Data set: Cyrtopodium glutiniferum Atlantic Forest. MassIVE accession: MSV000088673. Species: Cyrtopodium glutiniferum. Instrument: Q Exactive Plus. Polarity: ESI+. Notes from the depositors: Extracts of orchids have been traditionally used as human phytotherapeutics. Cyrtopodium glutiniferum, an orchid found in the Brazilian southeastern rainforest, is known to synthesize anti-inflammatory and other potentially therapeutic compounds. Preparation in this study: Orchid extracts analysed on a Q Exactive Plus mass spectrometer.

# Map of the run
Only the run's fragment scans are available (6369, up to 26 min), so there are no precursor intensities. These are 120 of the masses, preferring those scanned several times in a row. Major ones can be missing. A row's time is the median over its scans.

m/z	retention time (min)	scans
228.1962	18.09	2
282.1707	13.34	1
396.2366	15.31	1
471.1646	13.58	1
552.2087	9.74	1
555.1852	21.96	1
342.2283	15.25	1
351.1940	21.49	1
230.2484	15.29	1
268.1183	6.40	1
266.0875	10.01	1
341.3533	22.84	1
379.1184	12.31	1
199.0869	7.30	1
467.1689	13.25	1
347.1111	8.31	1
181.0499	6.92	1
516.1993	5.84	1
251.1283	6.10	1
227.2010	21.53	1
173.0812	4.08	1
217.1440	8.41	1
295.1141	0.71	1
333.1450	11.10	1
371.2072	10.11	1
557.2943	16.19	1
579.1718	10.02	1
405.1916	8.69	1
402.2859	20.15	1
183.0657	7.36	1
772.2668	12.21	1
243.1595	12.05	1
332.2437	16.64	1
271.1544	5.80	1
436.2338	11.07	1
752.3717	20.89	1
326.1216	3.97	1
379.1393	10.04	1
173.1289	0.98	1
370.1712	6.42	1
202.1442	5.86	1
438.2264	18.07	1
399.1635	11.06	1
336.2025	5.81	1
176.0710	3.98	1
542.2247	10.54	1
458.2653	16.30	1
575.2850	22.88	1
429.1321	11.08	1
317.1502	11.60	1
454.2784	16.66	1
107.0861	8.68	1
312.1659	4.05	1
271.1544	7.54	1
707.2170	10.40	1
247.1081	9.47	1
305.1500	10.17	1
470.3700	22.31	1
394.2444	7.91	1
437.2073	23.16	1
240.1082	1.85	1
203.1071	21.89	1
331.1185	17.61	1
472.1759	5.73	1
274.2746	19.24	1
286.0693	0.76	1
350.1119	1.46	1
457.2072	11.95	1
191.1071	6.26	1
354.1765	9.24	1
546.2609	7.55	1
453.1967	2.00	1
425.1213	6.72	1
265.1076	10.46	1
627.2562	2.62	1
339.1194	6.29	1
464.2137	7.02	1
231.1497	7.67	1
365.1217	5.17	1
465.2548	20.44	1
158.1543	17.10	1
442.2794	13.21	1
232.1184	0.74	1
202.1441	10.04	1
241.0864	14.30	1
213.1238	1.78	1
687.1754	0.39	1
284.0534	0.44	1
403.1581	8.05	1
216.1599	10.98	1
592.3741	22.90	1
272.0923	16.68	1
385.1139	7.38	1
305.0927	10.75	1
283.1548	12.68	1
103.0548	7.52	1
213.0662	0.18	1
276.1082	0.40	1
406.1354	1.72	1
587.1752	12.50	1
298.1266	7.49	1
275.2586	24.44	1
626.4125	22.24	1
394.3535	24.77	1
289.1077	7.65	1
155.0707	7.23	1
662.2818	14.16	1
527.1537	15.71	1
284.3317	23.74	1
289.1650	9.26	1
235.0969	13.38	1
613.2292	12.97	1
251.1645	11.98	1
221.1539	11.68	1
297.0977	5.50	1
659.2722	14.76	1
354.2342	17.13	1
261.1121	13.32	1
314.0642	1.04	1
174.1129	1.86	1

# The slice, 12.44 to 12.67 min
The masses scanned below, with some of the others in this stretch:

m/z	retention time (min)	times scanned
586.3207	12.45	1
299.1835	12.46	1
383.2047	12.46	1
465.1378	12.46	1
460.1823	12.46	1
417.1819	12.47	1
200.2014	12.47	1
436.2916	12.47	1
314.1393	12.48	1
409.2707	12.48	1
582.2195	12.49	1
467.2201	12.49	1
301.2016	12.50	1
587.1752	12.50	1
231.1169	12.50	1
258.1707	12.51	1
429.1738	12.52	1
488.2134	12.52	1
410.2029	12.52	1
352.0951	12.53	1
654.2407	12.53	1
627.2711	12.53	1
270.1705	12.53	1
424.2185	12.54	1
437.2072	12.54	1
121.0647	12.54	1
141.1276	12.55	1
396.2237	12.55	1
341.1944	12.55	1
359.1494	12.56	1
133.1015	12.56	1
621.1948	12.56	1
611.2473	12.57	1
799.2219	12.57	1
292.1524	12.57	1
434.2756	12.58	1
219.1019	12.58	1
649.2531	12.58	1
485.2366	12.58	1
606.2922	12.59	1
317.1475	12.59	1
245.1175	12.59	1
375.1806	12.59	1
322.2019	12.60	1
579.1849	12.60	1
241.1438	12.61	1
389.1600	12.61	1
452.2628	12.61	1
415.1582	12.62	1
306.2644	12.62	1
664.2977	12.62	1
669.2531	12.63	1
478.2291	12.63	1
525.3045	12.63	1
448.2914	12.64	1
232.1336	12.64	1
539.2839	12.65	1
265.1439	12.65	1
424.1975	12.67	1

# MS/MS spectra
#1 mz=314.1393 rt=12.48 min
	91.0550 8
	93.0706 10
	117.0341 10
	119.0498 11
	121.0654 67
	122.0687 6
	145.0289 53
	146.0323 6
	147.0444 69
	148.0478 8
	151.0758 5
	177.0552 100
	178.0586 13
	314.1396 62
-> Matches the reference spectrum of feruloyltyramine. Formula C18H19NO4, ion [M+H]+, structure COc1cc(C=CC(=O)NCCc2ccc(O)cc2)ccc1O. Isomers are not excluded.

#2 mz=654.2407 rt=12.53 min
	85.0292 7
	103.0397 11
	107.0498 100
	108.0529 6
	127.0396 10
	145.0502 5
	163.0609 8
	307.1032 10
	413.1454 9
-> Fragment formulas: 413.1454 C19H25O10+, 307.1032 C12H19O9+, 163.0609 C6H11O5+, 127.0396 C6H7O3+, 107.0498 C7H7O+, 103.0397 C4H7O3+. Ion C30H40NO15+, likely [M+NH4]+ of C30H36O15; structure open. Estimated probability 0.96.

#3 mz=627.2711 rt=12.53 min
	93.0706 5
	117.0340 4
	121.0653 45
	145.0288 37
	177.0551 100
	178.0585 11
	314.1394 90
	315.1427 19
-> Comes out with scan 1, and together they fit one molecule, C18H19NO4, as [M+H]+ there and [2M+H]+ here. That would make the ion C36H39N2O8+.

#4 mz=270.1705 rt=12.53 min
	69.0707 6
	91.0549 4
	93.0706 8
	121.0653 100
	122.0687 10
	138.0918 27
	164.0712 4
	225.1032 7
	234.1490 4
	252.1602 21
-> Assigned product ions: 252.1602 C14H22NO3+, 138.0918 C8H12NO+, 121.0653 C8H9O+, 93.0706 C7H9+. Ion C14H24NO4+, likely [M+H]+ of C14H23NO4; structure open. Estimated probability 0.87.

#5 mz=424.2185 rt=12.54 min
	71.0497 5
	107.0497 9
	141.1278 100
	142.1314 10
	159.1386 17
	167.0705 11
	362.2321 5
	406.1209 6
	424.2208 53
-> Fragments: 167.0705 C9H11O3+, 159.1386 C9H19O2+, 141.1278 C9H17O+, 107.0497 C7H7O+, 71.0497 C4H7O+. Ion C18H34NO10+, likely [M+NH4]+ of C18H30O10; structure open. Estimated probability 0.93.

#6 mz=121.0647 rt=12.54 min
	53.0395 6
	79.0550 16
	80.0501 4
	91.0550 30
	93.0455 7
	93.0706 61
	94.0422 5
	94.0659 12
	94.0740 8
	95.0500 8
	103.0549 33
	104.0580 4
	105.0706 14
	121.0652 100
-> The ion is C8H9O+. Estimated probability 1.00. Class: Benzene and substituted derivatives.

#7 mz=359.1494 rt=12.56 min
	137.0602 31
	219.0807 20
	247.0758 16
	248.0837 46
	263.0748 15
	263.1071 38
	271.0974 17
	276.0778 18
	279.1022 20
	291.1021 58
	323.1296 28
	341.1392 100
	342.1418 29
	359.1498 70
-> Fragments: 341.1392 C20H21O5+, 323.1296 C20H19O4+, 279.1022 C18H15O3+, 271.0974 C16H15O4+, 263.1071 C18H15O2+, 137.0602 C8H9O2+. Ion C20H23O6+, likely [M+H]+ of C20H22O6; structure open. Estimated probability 0.95.

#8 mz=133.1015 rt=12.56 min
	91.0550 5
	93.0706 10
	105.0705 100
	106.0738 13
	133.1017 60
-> The ion is C10H13+. Estimated probability 0.99.

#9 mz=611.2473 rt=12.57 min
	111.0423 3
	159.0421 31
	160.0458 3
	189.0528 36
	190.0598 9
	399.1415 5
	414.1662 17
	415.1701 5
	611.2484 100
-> Assigned ions: 189.0528 C9H10NaO3+, 159.0421 C8H8NaO2+, 111.0423 C4H8NaO2+. [M+Na]+ of C31H40O11; a weak lead is COc1cc(CC(CO)C(CO)Cc2cc(OC)c(O)c(OC)c2)ccc1OC(CO)C(O)c1ccc(O)c(CO)c1 or something close to it. Estimated probability 0.50.

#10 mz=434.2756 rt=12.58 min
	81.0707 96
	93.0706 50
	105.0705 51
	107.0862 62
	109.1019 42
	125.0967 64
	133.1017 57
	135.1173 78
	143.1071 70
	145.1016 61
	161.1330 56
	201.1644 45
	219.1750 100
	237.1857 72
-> Fragments: 237.1857 C15H25O2+, 219.1750 C15H23O+, 135.1173 C10H15+, 81.0707 C6H9+. Ion C21H40NO8+, likely [M+NH4]+ of C21H36O8; structure open. Estimated probability 0.99.

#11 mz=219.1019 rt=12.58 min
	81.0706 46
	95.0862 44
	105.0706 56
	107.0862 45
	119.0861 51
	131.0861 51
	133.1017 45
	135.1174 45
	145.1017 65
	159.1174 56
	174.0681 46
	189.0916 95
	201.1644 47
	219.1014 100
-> The ion is C13H15O3+. Estimated probability 1.00.

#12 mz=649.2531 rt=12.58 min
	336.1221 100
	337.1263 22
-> The ion is C36H38N2NaO8+. Another ion of the same compound would help confirm this. Estimated probability 0.96.

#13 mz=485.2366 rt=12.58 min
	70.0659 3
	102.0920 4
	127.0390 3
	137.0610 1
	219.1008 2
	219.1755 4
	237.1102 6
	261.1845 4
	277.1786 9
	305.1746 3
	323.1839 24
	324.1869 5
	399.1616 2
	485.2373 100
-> Neutral losses: C6H10O5 to 323.1839, C6H12O6 to 305.1746. Fragments with one fitting formula: 102.0920 C5H12NO+, 70.0659 C4H8N+.

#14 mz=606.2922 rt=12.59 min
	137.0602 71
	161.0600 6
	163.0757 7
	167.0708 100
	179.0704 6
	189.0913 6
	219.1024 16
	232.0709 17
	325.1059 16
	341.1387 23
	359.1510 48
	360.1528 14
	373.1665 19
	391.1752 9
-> Elutes with scan 9, and the two masses fit one molecule, C31H40O11, as [M+Na]+ there and [M+NH4]+ here. The ion is then C31H44NO11+.

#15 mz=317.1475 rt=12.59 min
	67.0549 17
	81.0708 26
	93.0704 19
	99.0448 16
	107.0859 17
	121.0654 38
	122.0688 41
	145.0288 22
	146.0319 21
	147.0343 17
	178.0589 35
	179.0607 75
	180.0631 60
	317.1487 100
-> Fragments with one fitting formula: 121.0654 C8H9O+, 107.0859 C8H11+, 99.0448 C5H7O2+, 93.0704 C7H9+, 67.0549 C5H7+.

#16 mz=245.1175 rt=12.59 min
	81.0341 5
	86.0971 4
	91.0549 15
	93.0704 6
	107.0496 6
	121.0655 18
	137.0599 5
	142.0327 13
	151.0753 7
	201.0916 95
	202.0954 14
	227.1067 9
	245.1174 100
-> The ion is C15H17O3+. Estimated probability 0.99.

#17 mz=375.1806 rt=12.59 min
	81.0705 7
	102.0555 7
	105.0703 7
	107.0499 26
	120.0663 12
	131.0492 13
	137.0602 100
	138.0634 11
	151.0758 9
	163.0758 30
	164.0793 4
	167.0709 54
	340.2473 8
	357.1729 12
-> Fragment formulas: 167.0709 C9H11O3+, 163.0758 C10H11O2+, 137.0602 C8H9O2+, 107.0499 C7H7O+. Ion C21H27O6+, likely [M+H]+ of C21H26O6; structure open. Estimated probability 0.82.

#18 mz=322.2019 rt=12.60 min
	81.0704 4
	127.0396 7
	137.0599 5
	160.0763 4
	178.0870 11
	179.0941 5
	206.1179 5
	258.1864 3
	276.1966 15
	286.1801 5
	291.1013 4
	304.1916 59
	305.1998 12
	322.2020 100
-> Fragments: 304.1916 C18H26NO3+, 276.1966 C17H26NO2+, 178.0870 C10H12NO2+. The ion is C18H28NO4+. Estimated probability 1.00.

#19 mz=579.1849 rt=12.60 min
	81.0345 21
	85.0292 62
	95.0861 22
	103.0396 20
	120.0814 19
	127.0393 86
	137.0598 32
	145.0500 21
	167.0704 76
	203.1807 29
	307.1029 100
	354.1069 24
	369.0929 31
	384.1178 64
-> Fragments with one fitting formula: 145.0500 C6H9O4+, 127.0393 C6H7O3+, 103.0396 C4H7O3+, 95.0861 C7H11+, 85.0292 C4H5O2+.

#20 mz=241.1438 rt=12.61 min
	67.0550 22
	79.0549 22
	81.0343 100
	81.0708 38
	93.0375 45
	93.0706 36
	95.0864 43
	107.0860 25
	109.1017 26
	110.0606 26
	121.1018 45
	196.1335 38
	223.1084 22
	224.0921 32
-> Neutral losses: C5H8O4 to 109.1017, C6H10O4 to 95.0864. Assigned product ions: 121.1018 C9H13+, 81.0343 C5H5O+. Ion C13H21O4+, likely [M+H]+ of C13H20O4; structure open. Estimated probability 0.83.

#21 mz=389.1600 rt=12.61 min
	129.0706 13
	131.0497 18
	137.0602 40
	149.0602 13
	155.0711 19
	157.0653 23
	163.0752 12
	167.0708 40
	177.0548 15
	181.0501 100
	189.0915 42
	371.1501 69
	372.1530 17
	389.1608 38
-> The ion is C21H25O7+. Estimated probability 1.00.

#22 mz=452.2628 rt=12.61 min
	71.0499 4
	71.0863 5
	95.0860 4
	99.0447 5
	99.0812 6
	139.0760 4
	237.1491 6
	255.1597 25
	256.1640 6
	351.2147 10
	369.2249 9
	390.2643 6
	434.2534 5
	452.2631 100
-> Neutral losses: H2O to 434.2534. Ion formula probably C22H39NNaO7+. Another ion of the same compound would help confirm this. Estimated probability 0.89.

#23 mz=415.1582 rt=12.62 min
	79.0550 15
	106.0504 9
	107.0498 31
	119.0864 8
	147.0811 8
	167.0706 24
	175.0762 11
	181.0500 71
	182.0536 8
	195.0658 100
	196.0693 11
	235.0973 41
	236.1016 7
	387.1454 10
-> Ion C17H28NaO10+, likely [M+Na]+ of C17H28O10; structure open. Another ion of the same compound would help confirm this. Estimated probability 0.78.

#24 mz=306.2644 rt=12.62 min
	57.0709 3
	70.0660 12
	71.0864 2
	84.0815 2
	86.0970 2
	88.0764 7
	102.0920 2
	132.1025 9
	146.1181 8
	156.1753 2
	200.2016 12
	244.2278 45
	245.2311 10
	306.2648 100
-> Fragments: 244.2278 C14H30NO2+, 200.2016 C12H26NO+, 132.1025 C6H14NO2+, 70.0660 C4H8N+. Tentatively 2-[2-[2-(2-hydroxyethoxy)ethyl-octylamino]ethoxy]ethanol, CCCCCCCCN(CCOCCO)CCOCCO (C16H35NO4, [M+H]+). Estimated probability 0.59.
Chance of each structure for C16H35NO4 [M+H]+: 2-[2-[2-(2-hydroxyethoxy)ethyl-octylamino]ethoxy]ethanol, CCCCCCCCN(CCOCCO)CCOCCO 0.59 | none of these 0.41

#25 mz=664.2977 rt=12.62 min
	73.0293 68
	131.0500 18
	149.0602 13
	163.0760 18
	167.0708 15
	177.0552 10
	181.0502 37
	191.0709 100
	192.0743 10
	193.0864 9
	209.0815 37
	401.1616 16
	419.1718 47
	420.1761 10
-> Fragment formulas: 419.1718 C22H27O8+, 191.0709 C11H11O3+, 73.0293 C3H5O2+. Ion C33H46NO13+, likely [M+NH4]+ of C33H42O13; structure open. Estimated probability 0.93.

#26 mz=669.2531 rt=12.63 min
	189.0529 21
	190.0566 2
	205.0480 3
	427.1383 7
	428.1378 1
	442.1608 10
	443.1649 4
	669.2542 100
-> Comes out with scan 25, and together they fit one molecule, C33H42O13, as [M+NH4]+ there and [M+Na]+ here. That would make the ion C33H42NaO13+.
Chance of each structure for C33H42O13 [M+Na]+: COc1cc(CC2COC(c3cc(OC)c(OC(CO)C(O)c4cc(OC)c(O)c(OC)c4)c(OC)c3)C2CO)cc(OC)c1O (in silico) 0.13 | none of these 0.87

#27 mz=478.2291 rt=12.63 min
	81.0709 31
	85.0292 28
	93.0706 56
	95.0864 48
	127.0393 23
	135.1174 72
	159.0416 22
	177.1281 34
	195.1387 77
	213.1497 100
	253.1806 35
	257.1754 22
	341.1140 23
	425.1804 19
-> Assigned product ions: 213.1497 C12H21O3+, 195.1387 C12H19O2+, 135.1174 C10H15+, 93.0706 C7H9+. Ion C21H36NO11+, likely [M+NH4]+ of C21H32O11; structure open. Estimated probability 0.97.

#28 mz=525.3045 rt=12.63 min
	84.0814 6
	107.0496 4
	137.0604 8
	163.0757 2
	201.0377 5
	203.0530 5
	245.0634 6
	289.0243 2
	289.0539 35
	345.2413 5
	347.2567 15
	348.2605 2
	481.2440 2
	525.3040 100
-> Neutral losses: C6H12O6 to 345.2413. Fragments with one fitting formula: 137.0604 C8H9O2+, 107.0496 C7H7O+, 84.0814 C5H10N+. Often a marker: 84.0814 (lysine or pipecolate immonium); isomers are possible.

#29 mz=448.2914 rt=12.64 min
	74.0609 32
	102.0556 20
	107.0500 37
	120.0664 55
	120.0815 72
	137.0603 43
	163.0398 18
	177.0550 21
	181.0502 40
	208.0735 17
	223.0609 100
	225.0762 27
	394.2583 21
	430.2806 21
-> Ion formula probably C22H42NO8+. Estimated probability 0.59.

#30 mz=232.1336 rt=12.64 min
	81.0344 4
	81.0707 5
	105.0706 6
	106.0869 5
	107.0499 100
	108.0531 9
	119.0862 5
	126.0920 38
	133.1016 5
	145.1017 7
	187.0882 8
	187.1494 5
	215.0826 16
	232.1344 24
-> Ion C14H18NO2+, likely [M+H]+ of C14H17NO2; structure open. Estimated probability 0.82.

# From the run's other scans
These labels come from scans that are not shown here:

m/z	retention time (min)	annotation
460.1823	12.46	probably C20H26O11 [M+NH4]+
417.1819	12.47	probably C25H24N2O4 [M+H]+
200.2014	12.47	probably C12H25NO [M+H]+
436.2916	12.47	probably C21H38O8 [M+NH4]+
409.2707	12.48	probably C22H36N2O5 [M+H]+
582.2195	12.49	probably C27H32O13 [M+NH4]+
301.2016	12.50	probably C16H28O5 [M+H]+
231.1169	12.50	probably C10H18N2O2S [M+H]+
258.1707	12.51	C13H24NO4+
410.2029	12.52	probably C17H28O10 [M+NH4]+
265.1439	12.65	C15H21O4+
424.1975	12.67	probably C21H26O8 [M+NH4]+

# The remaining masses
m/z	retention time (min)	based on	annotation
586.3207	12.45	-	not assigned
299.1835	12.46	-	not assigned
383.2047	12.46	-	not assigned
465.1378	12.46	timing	probably [M+Na]+ of the molecule that gives 460.1823 (C20H26O11)
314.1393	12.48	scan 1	putatively feruloyltyramine, C18H19NO4 [M+H]+
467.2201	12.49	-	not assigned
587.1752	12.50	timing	probably [M+Na]+ of the molecule that gives 582.2195 (C27H32O13)
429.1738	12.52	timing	probably [M+Na]+ of the molecule that gives 424.2185 (C18H30O10)
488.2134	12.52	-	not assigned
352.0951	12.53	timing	probably [M+K]+ of the molecule that gives 314.1393 (putatively feruloyltyramine)
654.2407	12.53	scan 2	probably C30H36O15 [M+NH4]+
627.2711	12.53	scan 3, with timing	probably [2M+H]+ of the molecule that gives 314.1393 (putatively feruloyltyramine)
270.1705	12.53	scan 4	probably C14H23NO4 [M+H]+
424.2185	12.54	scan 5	probably C18H30O10 [M+NH4]+
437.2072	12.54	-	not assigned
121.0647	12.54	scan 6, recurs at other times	C8H9O+ (perhaps background, or a peak's tail)
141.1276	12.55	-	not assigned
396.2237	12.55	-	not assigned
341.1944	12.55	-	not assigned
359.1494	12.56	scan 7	probably C20H22O6 [M+H]+
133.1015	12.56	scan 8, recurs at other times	C10H13+ (perhaps background, or a peak's tail)
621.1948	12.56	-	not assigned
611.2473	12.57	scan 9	tentatively COc1cc(CC(CO)C(CO)Cc2cc(OC)c(O)c(OC)c2)ccc1OC(CO)C(O)c1ccc(O)c(CO)c1 or an isomer, C31H40O11 [M+Na]+
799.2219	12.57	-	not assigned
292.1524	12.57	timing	probably [M+Na]+ of the molecule that gives 270.1705 (C14H23NO4)
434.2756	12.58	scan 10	probably C21H36O8 [M+NH4]+
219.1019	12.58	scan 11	C13H15O3+
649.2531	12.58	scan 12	probably C36H38N2NaO8+
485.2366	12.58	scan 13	not assigned
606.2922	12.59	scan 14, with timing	probably [M+NH4]+ of the molecule that gives 611.2473 (C31H40O11)
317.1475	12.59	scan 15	not assigned
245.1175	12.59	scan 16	C15H17O3+
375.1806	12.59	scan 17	probably C21H26O6 [M+H]+
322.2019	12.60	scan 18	C18H28NO4+
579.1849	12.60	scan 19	not assigned
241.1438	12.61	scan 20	probably C13H20O4 [M+H]+
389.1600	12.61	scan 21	C21H25O7+
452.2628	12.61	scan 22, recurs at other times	tentatively C22H39NNaO7+ (perhaps background, or a peak's tail)
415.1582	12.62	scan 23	probably C17H28O10 [M+Na]+
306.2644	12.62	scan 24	tentatively 2-[2-[2-(2-hydroxyethoxy)ethyl-octylamino]ethoxy]ethanol, C16H35NO4 [M+H]+, usually a lab contaminant
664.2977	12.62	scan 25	probably C33H42O13 [M+NH4]+
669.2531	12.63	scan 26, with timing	probably [M+Na]+ of the molecule that gives 664.2977 (C33H42O13)
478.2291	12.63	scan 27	probably C21H32O11 [M+NH4]+
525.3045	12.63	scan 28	not assigned
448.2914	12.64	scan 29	tentatively C22H42NO8+
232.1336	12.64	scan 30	probably C14H17NO2 [M+H]+
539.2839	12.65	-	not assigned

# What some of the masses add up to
- At 12.46 min, 2 masses probably come from one molecule, C20H26O11: 460.1823 [M+NH4]+ and 465.1378 [M+Na]+.
- At 12.48 min, 3 masses probably come from one molecule, putatively feruloyltyramine (C18H19NO4): 314.1393 [M+H]+, 352.0951 [M+K]+ and 627.2711 [2M+H]+.
- At 12.49 min, 2 masses probably come from one molecule, C27H32O13: 582.2195 [M+NH4]+ and 587.1752 [M+Na]+.
- At 12.53 min, 2 masses probably come from one molecule, C14H23NO4: 270.1705 [M+H]+ and 292.1524 [M+Na]+.
- At 12.54 min, 2 masses probably come from one molecule, C18H30O10: 424.2185 [M+NH4]+ and 429.1738 [M+Na]+.
- At 12.57 min, 2 masses probably come from one molecule, tentatively COc1cc(CC(CO)C(CO)Cc2cc(OC)c(O)c(OC)c2)ccc1OC(CO)C(O)c1ccc(O)c(CO)c1 or an isomer (C31H40O11): 611.2473 [M+Na]+ and 606.2922 [M+NH4]+.
- At 12.62 min, 2 masses probably come from one molecule, C33H42O13: 664.2977 [M+NH4]+ and 669.2531 [M+Na]+.